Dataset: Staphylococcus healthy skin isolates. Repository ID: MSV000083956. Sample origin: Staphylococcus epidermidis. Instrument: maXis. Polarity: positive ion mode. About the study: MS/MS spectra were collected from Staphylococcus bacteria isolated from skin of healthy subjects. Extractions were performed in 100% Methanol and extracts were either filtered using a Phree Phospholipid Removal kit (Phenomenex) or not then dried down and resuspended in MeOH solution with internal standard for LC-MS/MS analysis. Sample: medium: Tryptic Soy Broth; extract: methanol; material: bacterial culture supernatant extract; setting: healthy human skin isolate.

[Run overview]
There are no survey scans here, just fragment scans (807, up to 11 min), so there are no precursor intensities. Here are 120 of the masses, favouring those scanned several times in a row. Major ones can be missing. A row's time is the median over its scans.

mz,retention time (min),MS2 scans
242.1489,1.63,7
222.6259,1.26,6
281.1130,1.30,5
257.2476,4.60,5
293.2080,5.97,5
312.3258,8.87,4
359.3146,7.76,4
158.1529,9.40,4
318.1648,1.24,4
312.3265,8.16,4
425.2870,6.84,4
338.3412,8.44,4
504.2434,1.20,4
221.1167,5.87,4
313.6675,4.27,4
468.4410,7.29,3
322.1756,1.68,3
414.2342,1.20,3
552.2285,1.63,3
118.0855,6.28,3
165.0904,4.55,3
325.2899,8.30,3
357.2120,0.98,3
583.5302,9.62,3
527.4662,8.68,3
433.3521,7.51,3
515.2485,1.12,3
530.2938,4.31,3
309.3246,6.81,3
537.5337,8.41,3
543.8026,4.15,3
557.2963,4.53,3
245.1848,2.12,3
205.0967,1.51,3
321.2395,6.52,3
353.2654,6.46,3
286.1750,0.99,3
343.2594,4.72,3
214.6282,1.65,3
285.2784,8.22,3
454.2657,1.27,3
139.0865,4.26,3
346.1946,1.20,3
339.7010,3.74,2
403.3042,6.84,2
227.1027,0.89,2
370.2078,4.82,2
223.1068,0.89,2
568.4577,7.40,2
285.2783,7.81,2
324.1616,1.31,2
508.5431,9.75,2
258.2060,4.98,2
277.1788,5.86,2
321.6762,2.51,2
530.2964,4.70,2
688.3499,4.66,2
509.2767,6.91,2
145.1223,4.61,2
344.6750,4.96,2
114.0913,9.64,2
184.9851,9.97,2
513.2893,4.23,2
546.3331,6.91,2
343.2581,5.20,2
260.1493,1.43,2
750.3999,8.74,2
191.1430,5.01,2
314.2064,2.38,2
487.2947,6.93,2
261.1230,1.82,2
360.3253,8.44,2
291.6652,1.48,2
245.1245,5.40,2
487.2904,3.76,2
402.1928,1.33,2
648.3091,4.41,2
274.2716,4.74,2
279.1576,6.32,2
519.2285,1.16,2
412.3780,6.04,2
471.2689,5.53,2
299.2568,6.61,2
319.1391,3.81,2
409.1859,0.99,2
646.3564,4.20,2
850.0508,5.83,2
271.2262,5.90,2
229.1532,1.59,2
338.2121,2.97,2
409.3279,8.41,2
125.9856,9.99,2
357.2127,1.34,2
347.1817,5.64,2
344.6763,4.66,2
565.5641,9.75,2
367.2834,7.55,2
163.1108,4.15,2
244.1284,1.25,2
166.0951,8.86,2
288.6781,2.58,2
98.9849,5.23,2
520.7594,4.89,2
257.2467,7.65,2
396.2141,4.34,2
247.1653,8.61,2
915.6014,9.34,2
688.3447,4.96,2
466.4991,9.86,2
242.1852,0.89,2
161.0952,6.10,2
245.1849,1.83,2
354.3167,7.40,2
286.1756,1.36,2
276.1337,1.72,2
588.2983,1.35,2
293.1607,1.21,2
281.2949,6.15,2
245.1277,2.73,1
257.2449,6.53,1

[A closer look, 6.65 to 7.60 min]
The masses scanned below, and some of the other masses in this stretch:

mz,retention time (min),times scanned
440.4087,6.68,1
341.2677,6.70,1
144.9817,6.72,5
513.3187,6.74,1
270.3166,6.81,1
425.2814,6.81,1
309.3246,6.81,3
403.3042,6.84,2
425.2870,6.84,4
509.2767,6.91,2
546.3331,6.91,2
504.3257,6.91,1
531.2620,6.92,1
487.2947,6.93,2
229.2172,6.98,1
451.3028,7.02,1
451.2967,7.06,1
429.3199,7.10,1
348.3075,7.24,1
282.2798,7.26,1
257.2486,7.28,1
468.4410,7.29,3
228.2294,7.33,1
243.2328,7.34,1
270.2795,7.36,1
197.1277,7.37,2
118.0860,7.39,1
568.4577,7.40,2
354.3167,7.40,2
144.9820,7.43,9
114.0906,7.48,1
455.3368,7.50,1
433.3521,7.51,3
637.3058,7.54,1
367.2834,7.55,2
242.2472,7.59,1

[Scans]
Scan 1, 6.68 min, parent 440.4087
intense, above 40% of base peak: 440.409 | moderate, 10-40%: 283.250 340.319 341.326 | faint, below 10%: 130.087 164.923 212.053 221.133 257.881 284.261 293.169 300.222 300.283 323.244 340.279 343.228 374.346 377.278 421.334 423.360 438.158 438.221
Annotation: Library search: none. Tentative formulas, best first: C27H54NO3+ 0.40.

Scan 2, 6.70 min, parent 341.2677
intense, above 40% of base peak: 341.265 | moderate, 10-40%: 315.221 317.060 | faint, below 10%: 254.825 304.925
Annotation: Ion formula probably C20H37O4+. This ion alone may not settle the call.

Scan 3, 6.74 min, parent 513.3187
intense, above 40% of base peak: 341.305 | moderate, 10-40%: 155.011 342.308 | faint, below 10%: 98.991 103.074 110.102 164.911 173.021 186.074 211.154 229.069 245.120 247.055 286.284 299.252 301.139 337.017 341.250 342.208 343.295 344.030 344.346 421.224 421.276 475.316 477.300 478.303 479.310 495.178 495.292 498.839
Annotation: Probably LPG 18:0, C24H49O9P, as [M+H]+.
Peak formulas, by exact mass:
- 477.300 = C24H46O7P+ (loss of 2 H2O)
- 341.305 = C21H41O3+
- 301.139 = C11H26O7P+
- 229.069 = C10H13O6+
- 173.021 = C3H10O6P+
- 103.074 = C5H11O2+

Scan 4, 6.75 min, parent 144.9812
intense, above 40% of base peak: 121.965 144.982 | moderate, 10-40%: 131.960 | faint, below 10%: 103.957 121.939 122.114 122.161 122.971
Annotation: Likely inorganic or metal-containing ion.

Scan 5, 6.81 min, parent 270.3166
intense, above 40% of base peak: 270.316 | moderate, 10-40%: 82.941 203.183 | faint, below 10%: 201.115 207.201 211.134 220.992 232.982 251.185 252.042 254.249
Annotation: Ion formula probably C18H40N+. A better scan would help confirm this.

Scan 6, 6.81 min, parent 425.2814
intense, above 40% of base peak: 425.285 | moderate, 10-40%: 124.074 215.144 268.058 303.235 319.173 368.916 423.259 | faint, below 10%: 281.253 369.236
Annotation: Ion formula probably C22H42NaO6+. This ion alone may not settle the call.

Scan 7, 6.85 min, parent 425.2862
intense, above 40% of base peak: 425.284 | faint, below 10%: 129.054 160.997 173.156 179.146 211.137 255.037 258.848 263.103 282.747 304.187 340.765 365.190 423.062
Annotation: Ion formula probably C22H42NaO6+. This ion alone may not settle the call.

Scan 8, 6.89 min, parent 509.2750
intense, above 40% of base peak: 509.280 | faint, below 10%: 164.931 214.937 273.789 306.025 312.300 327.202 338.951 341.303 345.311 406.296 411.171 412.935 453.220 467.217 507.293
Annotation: Ion formula probably C29H43NaO4P+. This ion alone may not settle the call.

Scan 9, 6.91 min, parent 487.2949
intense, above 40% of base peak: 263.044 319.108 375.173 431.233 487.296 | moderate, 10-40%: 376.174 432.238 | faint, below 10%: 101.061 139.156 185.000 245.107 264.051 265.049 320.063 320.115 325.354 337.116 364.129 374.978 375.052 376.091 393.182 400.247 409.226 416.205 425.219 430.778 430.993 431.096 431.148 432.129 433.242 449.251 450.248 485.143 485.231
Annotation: [M+H]+ of C29H43O4P; best candidate, uncertain: CC(C)(C)c1cc2c(c(C(C)(C)C)c1)OP(=O)(O)Oc1c(cc(C(C)(C)C)cc1C(C)(C)C)C2. Likely class: Organic phosphoric acids and derivatives.
Structure candidates for C29H43O4P [M+H]+, most likely first:
- CC(C)(C)c1cc2c(c(C(C)(C)C)c1)OP(=O)(O)Oc1c(cc(C(C)(C)C)cc1C(C)(C)C)C2: 0.56
- COP1(=O)Oc2c(cc(C(C)(C)C)cc2C(C)(C)C)-c2cc(C(C)(C)C)cc(C(C)(C)C)c2O1: 0.03
- CC(C)(C)c1cc(C(C)(C)C)c2cc1Cc1cc(c(C(C)(C)C)cc1C(C)(C)C)OP(=O)(O)O2: 0.03
- other: 0.38
Peak formulas, by exact mass:
- 487.296 = C29H44O4P+ (precursor)
- 431.233 = C25H36O4P+ (loss of C4H8)
- 375.173 = C21H28O4P+
- 319.108 = C17H20O4P+
- 263.044 = C13H12O4P+

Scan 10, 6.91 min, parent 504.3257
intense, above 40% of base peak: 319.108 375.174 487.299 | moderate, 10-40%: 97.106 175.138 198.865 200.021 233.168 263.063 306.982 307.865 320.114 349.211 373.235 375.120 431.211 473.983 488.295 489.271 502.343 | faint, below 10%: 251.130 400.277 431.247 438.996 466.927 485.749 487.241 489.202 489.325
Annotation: Ion formula probably C29H47NO4P+. This ion alone may not settle the call.
Peak formulas, by exact mass:
- 488.295 = C28H43NO4P+ (loss of CH4)
- 487.299 = C29H44O4P+ (loss of NH3)
- 375.174 = C21H28O4P+
- 319.108 = C17H20O4P+

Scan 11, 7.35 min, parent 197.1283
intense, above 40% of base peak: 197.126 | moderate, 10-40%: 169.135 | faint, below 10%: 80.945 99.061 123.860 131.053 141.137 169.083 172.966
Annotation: Ion formula probably C10H17N2O2+. A better scan would help confirm this.

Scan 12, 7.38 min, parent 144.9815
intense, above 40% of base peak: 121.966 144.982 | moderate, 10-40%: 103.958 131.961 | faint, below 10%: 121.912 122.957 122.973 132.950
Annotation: Likely inorganic or metal-containing ion.

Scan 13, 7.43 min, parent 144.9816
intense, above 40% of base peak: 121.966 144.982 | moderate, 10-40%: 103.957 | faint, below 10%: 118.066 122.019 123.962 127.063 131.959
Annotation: Likely inorganic or metal-containing ion.

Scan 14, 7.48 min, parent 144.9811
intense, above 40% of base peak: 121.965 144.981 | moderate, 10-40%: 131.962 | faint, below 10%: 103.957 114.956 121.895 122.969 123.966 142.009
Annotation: Likely inorganic or metal-containing ion.

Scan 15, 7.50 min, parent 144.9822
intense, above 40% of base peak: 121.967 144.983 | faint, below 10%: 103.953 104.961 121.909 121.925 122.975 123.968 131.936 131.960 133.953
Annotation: Likely inorganic or metal-containing ion.

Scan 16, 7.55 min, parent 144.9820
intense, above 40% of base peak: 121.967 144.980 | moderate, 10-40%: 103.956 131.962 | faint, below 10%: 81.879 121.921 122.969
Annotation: Likely inorganic or metal-containing ion.

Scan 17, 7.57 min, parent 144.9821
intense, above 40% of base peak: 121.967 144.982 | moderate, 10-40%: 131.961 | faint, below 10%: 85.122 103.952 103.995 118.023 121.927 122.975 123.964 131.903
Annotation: Likely inorganic or metal-containing ion.

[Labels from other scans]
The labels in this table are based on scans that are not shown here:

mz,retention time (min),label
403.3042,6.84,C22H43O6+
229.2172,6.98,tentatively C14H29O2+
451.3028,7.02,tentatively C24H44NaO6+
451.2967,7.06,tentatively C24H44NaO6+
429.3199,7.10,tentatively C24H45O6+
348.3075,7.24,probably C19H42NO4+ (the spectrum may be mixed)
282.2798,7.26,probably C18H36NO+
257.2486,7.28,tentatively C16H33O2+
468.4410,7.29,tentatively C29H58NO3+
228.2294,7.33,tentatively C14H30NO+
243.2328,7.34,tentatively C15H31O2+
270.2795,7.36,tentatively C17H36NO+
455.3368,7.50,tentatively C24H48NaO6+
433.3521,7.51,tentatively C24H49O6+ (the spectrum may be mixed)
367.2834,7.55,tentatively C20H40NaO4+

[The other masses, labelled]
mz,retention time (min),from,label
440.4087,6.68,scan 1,unassigned
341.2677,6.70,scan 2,tentatively C20H37O4+
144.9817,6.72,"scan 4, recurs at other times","probably an inorganic or metal-containing ion (perhaps background, or a peak's tail)"
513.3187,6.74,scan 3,"likely LPG 18:0, C24H49O9P [M+H]+"
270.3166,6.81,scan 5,tentatively C18H40N+
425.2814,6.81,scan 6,tentatively C22H42NaO6+
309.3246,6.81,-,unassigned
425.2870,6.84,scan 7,tentatively C22H42NaO6+
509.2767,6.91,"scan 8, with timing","probably [M+Na]+ of the molecule that gives 487.2947 (C29H43O4P), usually a lab contaminant"
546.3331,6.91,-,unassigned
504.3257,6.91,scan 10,tentatively C29H47NO4P+
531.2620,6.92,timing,"probably [M+2Na-H]+ of the molecule that gives 487.2947 (C29H43O4P), usually a lab contaminant"
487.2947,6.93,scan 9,"tentatively CC(C)(C)c1cc2c(c(C(C)(C)C)c1)OP(=O)(O)Oc1c(cc(C(C)(C)C)cc1C(C)(C)C)C2, C29H43O4P [M+H]+, usually a lab contaminant"
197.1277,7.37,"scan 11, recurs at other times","tentatively C10H17N2O2+ (perhaps background, or a peak's tail)"
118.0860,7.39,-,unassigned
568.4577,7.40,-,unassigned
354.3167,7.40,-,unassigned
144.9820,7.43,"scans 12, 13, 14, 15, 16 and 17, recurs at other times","probably an inorganic or metal-containing ion (perhaps background, or a peak's tail)"
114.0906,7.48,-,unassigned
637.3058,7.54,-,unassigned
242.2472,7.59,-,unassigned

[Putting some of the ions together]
- At 6.93 min, 3 masses probably come from one molecule, tentatively CC(C)(C)c1cc2c(c(C(C)(C)C)c1)OP(=O)(O)Oc1c(cc(C(C)(C)C)cc1C(C)(C)C)C2 (C29H43O4P), usually a lab contaminant: 487.2947 [M+H]+, 509.2767 [M+Na]+ and 531.2620 [M+2Na-H]+.